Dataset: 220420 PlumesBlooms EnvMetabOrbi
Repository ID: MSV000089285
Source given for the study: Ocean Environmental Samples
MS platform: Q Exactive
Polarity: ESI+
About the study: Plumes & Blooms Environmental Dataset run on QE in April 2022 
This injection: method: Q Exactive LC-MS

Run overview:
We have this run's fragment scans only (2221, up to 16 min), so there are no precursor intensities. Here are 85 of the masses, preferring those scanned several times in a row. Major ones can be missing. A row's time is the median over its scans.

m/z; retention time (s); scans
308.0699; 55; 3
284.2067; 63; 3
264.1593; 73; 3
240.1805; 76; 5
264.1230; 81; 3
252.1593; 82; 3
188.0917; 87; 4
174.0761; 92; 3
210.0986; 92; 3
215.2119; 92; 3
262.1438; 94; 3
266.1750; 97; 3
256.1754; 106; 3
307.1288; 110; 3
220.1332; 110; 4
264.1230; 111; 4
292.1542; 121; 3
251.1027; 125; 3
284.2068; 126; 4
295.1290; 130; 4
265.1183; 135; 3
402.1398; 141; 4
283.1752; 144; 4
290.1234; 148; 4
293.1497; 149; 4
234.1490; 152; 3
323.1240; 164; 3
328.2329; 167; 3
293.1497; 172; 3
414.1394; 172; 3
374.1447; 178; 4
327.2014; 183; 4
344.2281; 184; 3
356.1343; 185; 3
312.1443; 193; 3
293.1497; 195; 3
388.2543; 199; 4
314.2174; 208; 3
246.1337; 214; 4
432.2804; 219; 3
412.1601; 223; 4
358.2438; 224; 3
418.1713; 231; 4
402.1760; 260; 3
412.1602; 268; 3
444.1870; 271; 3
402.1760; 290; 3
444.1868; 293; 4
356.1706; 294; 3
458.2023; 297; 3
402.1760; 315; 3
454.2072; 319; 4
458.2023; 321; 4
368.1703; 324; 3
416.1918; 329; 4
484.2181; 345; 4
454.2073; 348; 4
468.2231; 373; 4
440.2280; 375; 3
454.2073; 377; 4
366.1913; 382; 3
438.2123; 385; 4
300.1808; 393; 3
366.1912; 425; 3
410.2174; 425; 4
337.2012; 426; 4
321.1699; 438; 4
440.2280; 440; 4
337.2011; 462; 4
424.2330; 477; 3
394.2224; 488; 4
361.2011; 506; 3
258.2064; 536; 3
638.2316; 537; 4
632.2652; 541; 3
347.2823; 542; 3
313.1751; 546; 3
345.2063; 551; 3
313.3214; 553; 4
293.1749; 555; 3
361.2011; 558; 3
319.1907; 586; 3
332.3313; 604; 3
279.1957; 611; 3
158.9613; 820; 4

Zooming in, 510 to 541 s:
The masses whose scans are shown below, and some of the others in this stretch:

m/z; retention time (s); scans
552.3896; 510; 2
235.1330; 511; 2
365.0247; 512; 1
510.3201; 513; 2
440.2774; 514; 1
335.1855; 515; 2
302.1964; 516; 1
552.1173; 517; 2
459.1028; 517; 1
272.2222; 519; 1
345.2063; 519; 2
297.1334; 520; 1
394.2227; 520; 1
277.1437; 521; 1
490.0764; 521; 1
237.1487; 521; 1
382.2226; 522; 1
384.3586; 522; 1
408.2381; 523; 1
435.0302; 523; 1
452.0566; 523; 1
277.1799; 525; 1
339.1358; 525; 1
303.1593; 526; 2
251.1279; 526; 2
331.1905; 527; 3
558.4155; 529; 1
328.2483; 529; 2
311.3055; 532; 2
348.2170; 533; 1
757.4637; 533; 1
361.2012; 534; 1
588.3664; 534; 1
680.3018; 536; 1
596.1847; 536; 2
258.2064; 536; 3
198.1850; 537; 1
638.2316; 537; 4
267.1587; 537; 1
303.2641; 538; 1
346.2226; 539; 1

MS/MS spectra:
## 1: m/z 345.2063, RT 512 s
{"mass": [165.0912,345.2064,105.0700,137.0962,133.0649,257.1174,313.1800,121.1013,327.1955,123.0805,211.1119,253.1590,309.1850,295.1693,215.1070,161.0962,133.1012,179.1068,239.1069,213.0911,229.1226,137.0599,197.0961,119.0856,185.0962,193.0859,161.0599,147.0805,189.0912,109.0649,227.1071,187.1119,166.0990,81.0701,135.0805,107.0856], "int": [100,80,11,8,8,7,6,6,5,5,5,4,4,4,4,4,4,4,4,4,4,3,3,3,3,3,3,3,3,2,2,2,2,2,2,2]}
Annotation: Ion formula C21H29O4+; adduct and structure open. Confidence 1.00.
Assigned peaks:
- 105.0700 = C8H9+
- 121.1013 = C9H13+
- 123.0805 = C8H11O+
- 133.0649 = C9H9O+
- 133.1012 = C10H13+
- 137.0962 = C9H13O+
- 161.0962 = C11H13O+
- 165.0912 = C10H13O2+
- 211.1119 = C15H15O+
- 215.1070 = C14H15O2+
- 253.1590 = C18H21O+ (loss of C3H8O3)
- 257.1174 = C16H17O3+ (loss of C5H12O)
- 295.1693 = C20H23O2+
- 309.1850 = C21H25O2+ (loss of 2 H2O)
- 313.1800 = C20H25O3+ (loss of CH4O)
- 327.1955 = C21H27O3+ (loss of H2O)
- 345.2064 = precursor

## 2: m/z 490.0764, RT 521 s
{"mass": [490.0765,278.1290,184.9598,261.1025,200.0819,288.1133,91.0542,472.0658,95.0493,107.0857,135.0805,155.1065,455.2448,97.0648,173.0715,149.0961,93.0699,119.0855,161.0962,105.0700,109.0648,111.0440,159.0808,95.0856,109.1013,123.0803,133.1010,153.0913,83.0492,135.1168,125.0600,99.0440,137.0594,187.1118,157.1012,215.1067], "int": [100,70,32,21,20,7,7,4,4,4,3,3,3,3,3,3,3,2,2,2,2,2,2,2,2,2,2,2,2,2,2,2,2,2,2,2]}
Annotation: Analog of Coelenteramide (OC(Cc1ccc(O)cc1)=Nc1ncc(-c2ccc(O)cc2)nc1Cc1ccccc1); mass difference +77.9105, +Br -H. Ion C25H21BrN3O3+, neutral C25H20BrN3O3. The link is tentative.
Assigned peaks:
- 91.0542 = C7H7+
- 184.9598 = C7H6BrO+
- 200.0819 = C11H10N3O+
- 261.1025 = C17H13N2O+
- 278.1290 = C17H16N3O+
- 288.1133 = C18H14N3O+
- 472.0658 = C25H19BrN3O2+ (loss of H2O)
- 490.0765 = precursor

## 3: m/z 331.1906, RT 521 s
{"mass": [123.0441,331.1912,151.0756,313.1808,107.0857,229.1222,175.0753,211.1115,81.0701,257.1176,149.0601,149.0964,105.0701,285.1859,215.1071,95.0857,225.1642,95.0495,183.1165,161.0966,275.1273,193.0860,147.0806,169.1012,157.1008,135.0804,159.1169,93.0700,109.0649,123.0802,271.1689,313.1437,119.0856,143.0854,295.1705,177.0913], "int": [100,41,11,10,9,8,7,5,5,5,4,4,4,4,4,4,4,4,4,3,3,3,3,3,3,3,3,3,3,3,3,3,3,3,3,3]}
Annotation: Ion formula C20H27O4+; adduct and structure open. Confidence 1.00.
Assigned peaks:
- 81.0701 = C6H9+
- 107.0857 = C8H11+
- 123.0441 = C7H7O2+
- 151.0756 = C9H11O2+
- 175.0753 = C11H11O2+
- 211.1115 = C15H15O+
- 229.1222 = C15H17O2+
- 257.1176 = C16H17O3+ (loss of C4H10O)
- 313.1808 = C20H25O3+ (loss of H2O)
- 331.1912 = precursor

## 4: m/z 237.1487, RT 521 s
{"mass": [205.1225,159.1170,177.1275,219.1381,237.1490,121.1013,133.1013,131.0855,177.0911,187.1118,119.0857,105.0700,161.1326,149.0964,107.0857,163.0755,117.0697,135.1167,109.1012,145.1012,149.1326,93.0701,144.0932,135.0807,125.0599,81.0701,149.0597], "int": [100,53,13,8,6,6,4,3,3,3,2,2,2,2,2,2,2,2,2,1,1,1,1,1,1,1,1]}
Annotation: Ion C14H21O3+, likely [M+H]+ of C14H20O3; structure open. Confidence 0.94.
Assigned peaks:
- 121.1013 = C9H13+
- 133.1013 = C10H13+
- 159.1170 = C12H15+ (loss of C2H6O3)
- 177.1275 = C12H17O+ (loss of C2H4O2)
- 205.1225 = C13H17O2+ (loss of CH4O)
- 219.1381 = C14H19O2+ (loss of H2O)
- 237.1490 = precursor

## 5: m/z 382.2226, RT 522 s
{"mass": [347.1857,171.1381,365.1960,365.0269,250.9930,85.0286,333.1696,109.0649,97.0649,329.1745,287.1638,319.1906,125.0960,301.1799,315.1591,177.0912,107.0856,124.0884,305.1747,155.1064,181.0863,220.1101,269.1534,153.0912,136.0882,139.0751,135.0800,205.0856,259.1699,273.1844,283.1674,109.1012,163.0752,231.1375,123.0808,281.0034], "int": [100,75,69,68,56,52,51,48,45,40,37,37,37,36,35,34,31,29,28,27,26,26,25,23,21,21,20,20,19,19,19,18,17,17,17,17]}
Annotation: Ion C20H32NO6+, likely [M+NH4]+ of C20H28O6; structure open. Confidence 0.98. Likely class: Prenol lipids.
Assigned peaks:
- 85.0286 = C4H5O2+
- 97.0649 = C6H9O+
- 107.0856 = C8H11+
- 109.0649 = C7H9O+
- 109.1012 = C8H13+
- 123.0808 = C8H11O+
- 125.0960 = C8H13O+
- 135.0800 = C9H11O+
- 136.0882 = C9H12O+•
- 139.0751 = C8H11O2+
- 153.0912 = C9H13O2+
- 155.1064 = C9H15O2+
- 163.0752 = C10H11O2+
- 171.1381 = C10H19O2+
- 177.0912 = C11H13O2+
- 181.0863 = C10H13O3+
- 205.0856 = C12H13O3+
- 220.1101 = C13H16O3+•
- 231.1375 = C15H19O2+
- 259.1699 = C17H23O2+
- 269.1534 = C18H21O2+
- 273.1844 = C18H25O2+
- 287.1638 = C18H23O3+
- 301.1799 = C19H25O3+
- 305.1747 = C18H25O4+ (loss of C2H7NO2)
- 315.1591 = C19H23O4+
- 319.1906 = C19H27O4+ (loss of CH5NO2)
- 329.1745 = C20H25O4+ (loss of 2 H2O + NH3)
- 333.1696 = C19H25O5+
- 347.1857 = C20H27O5+ (loss of H2O + NH3)
- 365.1960 = C20H29O6+ (loss of NH3)

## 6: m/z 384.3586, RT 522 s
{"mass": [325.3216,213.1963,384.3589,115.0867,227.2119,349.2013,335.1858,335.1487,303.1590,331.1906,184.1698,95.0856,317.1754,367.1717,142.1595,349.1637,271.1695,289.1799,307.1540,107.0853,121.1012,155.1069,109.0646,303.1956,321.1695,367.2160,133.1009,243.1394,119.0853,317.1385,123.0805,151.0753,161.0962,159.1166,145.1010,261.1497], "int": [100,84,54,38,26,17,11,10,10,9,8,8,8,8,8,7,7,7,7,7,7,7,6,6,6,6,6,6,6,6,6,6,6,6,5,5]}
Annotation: Ion C22H46N3O2+, likely [M+H]+ of C22H45N3O2; structure open. Confidence 0.97.
Assigned peaks:
- 95.0856 = C7H11+
- 107.0853 = C8H11+
- 109.0646 = C7H9O+
- 115.0867 = C5H11N2O+
- 119.0853 = C9H11+
- 121.1012 = C9H13+
- 123.0805 = C8H11O+
- 133.1009 = C10H13+
- 142.1595 = C9H20N+
- 145.1010 = C11H13+
- 151.0753 = C9H11O2+
- 155.1069 = C9H15O2+
- 159.1166 = C12H15+
- 161.0962 = C11H13O+
- 184.1698 = C11H22NO+
- 213.1963 = C12H25N2O+
- 227.2119 = C13H27N2O+
- 325.3216 = C20H41N2O+ (loss of C2H5NO)
- 384.3589 = precursor

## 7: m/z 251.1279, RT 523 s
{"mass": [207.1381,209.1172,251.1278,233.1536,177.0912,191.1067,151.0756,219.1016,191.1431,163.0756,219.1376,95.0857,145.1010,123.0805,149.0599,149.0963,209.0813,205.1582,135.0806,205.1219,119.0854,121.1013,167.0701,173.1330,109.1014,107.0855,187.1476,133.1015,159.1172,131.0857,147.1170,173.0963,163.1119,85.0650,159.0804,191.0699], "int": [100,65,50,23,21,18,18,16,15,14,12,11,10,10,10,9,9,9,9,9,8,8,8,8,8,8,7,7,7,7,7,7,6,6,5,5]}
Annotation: Ion formula C14H19O4+; adduct and structure open. Confidence 1.00.
Assigned peaks:
- 85.0650 = C5H9O+
- 95.0857 = C7H11+
- 107.0855 = C8H11+
- 109.1014 = C8H13+
- 119.0854 = C9H11+
- 121.1013 = C9H13+
- 123.0805 = C8H11O+
- 131.0857 = C10H11+
- 133.1015 = C10H13+
- 135.0806 = C9H11O+
- 145.1010 = C11H13+
- 147.1170 = C11H15+
- 149.0599 = C9H9O2+
- 149.0963 = C10H13O+
- 151.0756 = C9H11O2+
- 159.0804 = C11H11O+ (loss of C3H8O3)
- 159.1172 = C12H15+ (loss of C2H4O4)
- 163.0756 = C10H11O2+ (loss of C4H8O2)
- 163.1119 = C11H15O+ (loss of C3H4O3)
- 167.0701 = C9H11O3+ (loss of C5H8O)
- 173.0963 = C12H13O+ (loss of C2H6O3)
- 173.1330 = C13H17+ (loss of CH2O4)
- 177.0912 = C11H13O2+ (loss of C3H6O2)
- 191.0699 = C11H11O3+ (loss of C3H8O)
- 191.1067 = C12H15O2+ (loss of C2H4O2)
- 205.1219 = C13H17O2+ (loss of CH2O2)
- 207.1381 = C13H19O2+ (loss of CO2)
- 209.0813 = C11H13O4+ (loss of C3H6)
- 209.1172 = C12H17O3+ (loss of C2H2O)
- 219.1016 = C13H15O3+ (loss of CH4O)
- 251.1278 = precursor

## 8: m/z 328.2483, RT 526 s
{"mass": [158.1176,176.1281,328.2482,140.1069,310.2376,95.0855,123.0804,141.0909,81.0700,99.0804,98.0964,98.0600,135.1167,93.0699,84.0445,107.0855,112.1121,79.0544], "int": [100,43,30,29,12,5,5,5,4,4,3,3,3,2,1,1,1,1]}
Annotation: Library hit: CC(C)CC1NC(=O)CCCCCCCC(C)OC(=O)CC1O; C18H33NO4; [M+H]+. Isomers are not excluded.
Assigned peaks:
- 107.0855 = C8H11+
- 112.1121 = C7H14N+
- 123.0804 = C8H11O+
- 135.1167 = C10H15+
- 140.1069 = C8H14NO+
- 158.1176 = C8H16NO2+
- 176.1281 = C8H18NO3+
- 310.2376 = C18H32NO3+ (loss of H2O)
- 328.2482 = precursor

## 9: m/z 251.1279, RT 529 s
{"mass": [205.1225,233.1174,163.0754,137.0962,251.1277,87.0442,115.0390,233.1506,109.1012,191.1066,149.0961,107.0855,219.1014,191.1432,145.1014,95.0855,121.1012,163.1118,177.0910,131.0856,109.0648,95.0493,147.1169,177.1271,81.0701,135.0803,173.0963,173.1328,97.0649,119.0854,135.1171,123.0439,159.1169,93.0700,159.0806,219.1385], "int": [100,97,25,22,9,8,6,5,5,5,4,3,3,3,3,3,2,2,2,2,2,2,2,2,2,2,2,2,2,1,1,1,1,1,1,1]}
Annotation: Ion C14H19O4+, likely [M+H]+ of C14H18O4; structure open. Confidence 0.82.
Assigned peaks:
- 87.0442 = C4H7O2+
- 109.1012 = C8H13+
- 115.0390 = C5H7O3+
- 137.0962 = C9H13O+
- 163.0754 = C10H11O2+ (loss of C4H8O2)
- 191.1066 = C12H15O2+ (loss of C2H4O2)
- 205.1225 = C13H17O2+ (loss of CH2O2)
- 233.1174 = C14H17O3+ (loss of H2O)
- 251.1277 = precursor

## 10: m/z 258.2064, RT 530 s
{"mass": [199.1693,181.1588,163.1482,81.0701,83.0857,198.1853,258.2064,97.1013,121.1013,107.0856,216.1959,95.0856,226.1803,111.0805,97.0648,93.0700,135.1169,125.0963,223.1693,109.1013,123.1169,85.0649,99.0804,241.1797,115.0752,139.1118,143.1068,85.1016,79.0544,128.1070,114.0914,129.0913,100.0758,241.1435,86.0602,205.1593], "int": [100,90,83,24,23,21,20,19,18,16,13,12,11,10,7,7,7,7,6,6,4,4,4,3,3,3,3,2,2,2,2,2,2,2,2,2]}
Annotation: Ion formula C14H28NO3+; adduct and structure open. Confidence 1.00.
Assigned peaks:
- 81.0701 = C6H9+
- 83.0857 = C6H11+
- 93.0700 = C7H9+
- 95.0856 = C7H11+
- 97.0648 = C6H9O+
- 97.1013 = C7H13+
- 107.0856 = C8H11+
- 109.1013 = C8H13+
- 111.0805 = C7H11O+
- 121.1013 = C9H13+
- 123.1169 = C9H15+
- 125.0963 = C8H13O+
- 135.1169 = C10H15+
- 163.1482 = C12H19+
- 181.1588 = C12H21O+ (loss of C2H7NO2)
- 198.1853 = C12H24NO+ (loss of C2H4O2)
- 199.1693 = C12H23O2+ (loss of C2H5NO)
- 216.1959 = C12H26NO2+ (loss of C2H2O)
- 223.1693 = C14H23O2+ (loss of H2O + NH3)
- 226.1803 = C13H24NO2+ (loss of CH4O)
- 258.2064 = precursor

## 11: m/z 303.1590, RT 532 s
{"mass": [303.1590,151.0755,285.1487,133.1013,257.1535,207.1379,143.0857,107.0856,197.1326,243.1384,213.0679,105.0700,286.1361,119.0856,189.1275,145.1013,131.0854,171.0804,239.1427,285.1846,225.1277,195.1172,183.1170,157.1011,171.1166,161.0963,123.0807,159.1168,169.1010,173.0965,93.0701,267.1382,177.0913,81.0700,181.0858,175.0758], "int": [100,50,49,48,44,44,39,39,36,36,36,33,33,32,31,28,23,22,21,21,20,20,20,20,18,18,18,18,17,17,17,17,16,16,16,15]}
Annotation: Ion formula C18H23O4+; adduct and structure open. Confidence 0.98.
Assigned peaks:
- 81.0700 = C6H9+
- 93.0701 = C7H9+
- 105.0700 = C8H9+
- 107.0856 = C8H11+
- 119.0856 = C9H11+
- 123.0807 = C8H11O+
- 131.0854 = C10H11+
- 133.1013 = C10H13+
- 143.0857 = C11H11+
- 145.1013 = C11H13+
- 151.0755 = C9H11O2+
- 157.1011 = C12H13+
- 159.1168 = C12H15+
- 161.0963 = C11H13O+
- 169.1010 = C13H13+
- 171.0804 = C12H11O+
- 171.1166 = C13H15+
- 173.0965 = C12H13O+
- 175.0758 = C11H11O2+
- 177.0913 = C11H13O2+
- 181.0858 = C10H13O3+
- 183.1170 = C14H15+
- 189.1275 = C13H17O+
- 195.1172 = C15H15+
- 197.1326 = C15H17+
- 207.1379 = C13H19O2+ (loss of C5H4O2)
- 225.1277 = C16H17O+ (loss of C2H6O3)
- 239.1427 = C17H19O+ (loss of CH2O2 + H2O)
- 243.1384 = C16H19O2+ (loss of C2H4O2)
- 257.1535 = C17H21O2+ (loss of CH2O2)
- 267.1382 = C18H19O2+ (loss of 2 H2O)
- 285.1487 = C18H21O3+ (loss of H2O)
- 303.1590 = precursor

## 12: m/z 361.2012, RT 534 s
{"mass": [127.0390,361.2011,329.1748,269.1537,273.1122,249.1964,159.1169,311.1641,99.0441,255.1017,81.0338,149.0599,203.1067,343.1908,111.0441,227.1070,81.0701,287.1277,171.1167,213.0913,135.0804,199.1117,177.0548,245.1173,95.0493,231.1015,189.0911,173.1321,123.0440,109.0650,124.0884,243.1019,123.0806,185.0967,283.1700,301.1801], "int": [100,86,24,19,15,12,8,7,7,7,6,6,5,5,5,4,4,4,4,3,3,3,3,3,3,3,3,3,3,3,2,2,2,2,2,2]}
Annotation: Ion formula C21H29O5+; adduct and structure open. Confidence 0.98.
Assigned peaks:
- 81.0338 = C5H5O+
- 99.0441 = C5H7O2+
- 111.0441 = C6H7O2+
- 127.0390 = C6H7O3+
- 149.0599 = C9H9O2+
- 159.1169 = C12H15+
- 203.1067 = C13H15O2+
- 227.1070 = C15H15O2+
- 269.1537 = C18H21O2+ (loss of C3H8O3)
- 273.1122 = C16H17O4+ (loss of C5H12O)
- 311.1641 = C20H23O3+
- 329.1748 = C20H25O4+ (loss of CH4O)
- 343.1908 = C21H27O4+ (loss of H2O)
- 361.2011 = precursor

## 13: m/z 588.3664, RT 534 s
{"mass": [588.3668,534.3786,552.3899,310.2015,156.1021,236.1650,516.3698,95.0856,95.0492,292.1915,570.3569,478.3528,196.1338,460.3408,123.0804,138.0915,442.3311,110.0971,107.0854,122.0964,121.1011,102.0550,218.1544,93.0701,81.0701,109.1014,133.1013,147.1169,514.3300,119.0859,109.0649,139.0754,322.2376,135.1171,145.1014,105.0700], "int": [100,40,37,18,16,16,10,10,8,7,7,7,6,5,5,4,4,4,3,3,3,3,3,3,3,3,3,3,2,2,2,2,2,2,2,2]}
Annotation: Mass differences fit H2O to 570.3569, HCl to 552.3899. By mass alone: 156.1021 C8H14NO2+, 147.1169 C11H15+, 145.1014 C11H13+, 138.0915 C8H12NO+, 135.1171 C10H15+, 133.1013 C10H13+, 123.0804 C8H11O+, 122.0964 C8H12N+, 121.1011 C9H13+, 119.0859 C9H11+, 109.1014 C8H13+, 109.0649 C7H9O+, 107.0854 C8H11+, 105.0700 C8H9+, 102.0550 C4H8NO2+, 95.0856 C7H11+, 95.0492 C6H7O+, 93.0701 C7H9+, 81.0701 C6H9+.

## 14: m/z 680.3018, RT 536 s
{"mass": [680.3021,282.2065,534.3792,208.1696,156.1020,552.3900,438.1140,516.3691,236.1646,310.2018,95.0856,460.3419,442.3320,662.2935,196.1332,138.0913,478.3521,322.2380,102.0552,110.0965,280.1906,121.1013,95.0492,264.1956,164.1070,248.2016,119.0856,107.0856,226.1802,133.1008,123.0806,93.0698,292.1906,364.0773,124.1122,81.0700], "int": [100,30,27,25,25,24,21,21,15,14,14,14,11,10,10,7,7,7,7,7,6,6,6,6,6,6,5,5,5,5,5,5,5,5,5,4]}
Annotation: By mass alone: 164.1070 C10H14NO+, 156.1020 C8H14NO2+, 138.0913 C8H12NO+, 133.1008 C10H13+, 124.1122 C8H14N+, 123.0806 C8H11O+, 121.1013 C9H13+, 119.0856 C9H11+, 110.0965 C7H12N+, 107.0856 C8H11+, 102.0552 C4H8NO2+, 95.0856 C7H11+, 95.0492 C6H7O+, 93.0698 C7H9+, 81.0700 C6H9+.

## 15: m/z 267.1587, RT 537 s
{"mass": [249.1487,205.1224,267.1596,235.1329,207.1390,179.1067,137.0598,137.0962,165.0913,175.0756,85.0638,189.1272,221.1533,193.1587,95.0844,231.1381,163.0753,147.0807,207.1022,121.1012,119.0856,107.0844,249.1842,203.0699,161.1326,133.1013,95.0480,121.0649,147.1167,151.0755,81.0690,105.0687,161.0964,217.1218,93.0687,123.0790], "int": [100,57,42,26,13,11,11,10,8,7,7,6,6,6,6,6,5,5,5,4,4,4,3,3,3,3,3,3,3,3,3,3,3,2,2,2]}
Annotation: Ion formula C15H23O4+; adduct and structure open. Confidence 0.98.
Assigned peaks:
- 121.1012 = C9H13+
- 137.0598 = C8H9O2+
- 137.0962 = C9H13O+
- 147.0807 = C10H11O+
- 163.0753 = C10H11O2+
- 165.0913 = C10H13O2+
- 179.1067 = C11H15O2+ (loss of C4H8O2)
- 189.1272 = C13H17O+ (loss of C2H6O3)
- 193.1587 = C13H21O+ (loss of C2H2O3)
- 205.1224 = C13H17O2+ (loss of C2H6O2)
- 207.1022 = C12H15O3+ (loss of C3H8O)
- 207.1390 = C13H19O2+ (loss of C2H4O2)
- 221.1533 = C14H21O2+ (loss of CH2O2)
- 231.1381 = C15H19O2+ (loss of 2 H2O)
- 235.1329 = C14H19O3+ (loss of CH4O)
- 249.1487 = C15H21O3+ (loss of H2O)
- 267.1596 = precursor

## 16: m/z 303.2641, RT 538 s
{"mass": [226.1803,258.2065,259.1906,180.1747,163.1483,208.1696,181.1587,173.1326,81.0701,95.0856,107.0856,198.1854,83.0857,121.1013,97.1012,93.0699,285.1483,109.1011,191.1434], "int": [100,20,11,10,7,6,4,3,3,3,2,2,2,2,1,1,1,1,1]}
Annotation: Tentative composition C16H35N2O3+. Confidence 0.60.
Assigned peaks:
- 163.1483 = C12H19+
- 208.1696 = C13H22NO+
- 226.1803 = C13H24NO2+
- 258.2065 = C14H28NO3+ (loss of C2H7N)

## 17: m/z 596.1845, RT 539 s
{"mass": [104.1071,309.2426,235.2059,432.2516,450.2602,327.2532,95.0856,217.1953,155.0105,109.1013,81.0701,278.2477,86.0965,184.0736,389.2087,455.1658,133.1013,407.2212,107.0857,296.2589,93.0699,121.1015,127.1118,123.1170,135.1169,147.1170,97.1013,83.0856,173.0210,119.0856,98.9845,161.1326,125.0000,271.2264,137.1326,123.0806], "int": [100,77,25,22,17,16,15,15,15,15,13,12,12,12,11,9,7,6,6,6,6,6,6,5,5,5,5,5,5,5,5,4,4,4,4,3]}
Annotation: By mass alone: 135.1169 C10H15+, 133.1013 C10H13+, 127.1118 C8H15O+, 123.1170 C9H15+, 121.1015 C9H13+, 109.1013 C8H13+, 107.0857 C8H11+, 104.1071 C5H14NO+, 95.0856 C7H11+, 93.0699 C7H9+, 86.0965 C5H12N+, 81.0701 C6H9+. Commonly read as 104.1071 (choline), though other structures fit.

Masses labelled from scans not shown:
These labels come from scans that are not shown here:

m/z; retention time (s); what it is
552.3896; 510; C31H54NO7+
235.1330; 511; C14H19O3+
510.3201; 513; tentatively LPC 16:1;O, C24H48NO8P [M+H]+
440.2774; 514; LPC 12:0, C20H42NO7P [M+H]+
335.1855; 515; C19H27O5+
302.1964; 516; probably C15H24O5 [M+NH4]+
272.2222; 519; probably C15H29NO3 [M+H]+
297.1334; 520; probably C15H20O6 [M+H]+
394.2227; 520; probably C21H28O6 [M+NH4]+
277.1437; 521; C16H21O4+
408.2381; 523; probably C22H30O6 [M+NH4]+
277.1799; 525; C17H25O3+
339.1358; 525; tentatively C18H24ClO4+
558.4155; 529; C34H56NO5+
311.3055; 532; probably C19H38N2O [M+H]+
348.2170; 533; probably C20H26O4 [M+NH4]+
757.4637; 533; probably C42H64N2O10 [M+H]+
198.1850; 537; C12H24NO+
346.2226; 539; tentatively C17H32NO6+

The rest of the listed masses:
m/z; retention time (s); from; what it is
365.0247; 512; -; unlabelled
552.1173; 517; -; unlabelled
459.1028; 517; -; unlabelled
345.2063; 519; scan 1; C21H29O4+
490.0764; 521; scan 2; C25H21BrN3O3+
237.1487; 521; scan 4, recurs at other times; probably C14H20O3 [M+H]+ (perhaps background, or a peak's tail)
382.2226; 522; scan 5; probably C20H28O6 [M+NH4]+
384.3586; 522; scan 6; probably C22H45N3O2 [M+H]+
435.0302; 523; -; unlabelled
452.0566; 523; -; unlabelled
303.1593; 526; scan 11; C18H23O4+
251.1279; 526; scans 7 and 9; probably C14H18O4 [M+H]+
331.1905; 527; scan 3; C20H27O4+
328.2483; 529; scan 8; putatively CC(C)CC1NC(=O)CCCCCCCC(C)OC(=O)CC1O, C18H33NO4 [M+H]+
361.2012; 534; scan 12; C21H29O5+
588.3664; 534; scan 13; unlabelled
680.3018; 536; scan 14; unlabelled
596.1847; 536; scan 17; unlabelled
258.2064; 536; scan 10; C14H28NO3+
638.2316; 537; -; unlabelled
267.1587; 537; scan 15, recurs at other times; C15H23O4+ (perhaps background, or a peak's tail)
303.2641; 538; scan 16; tentatively C16H35N2O3+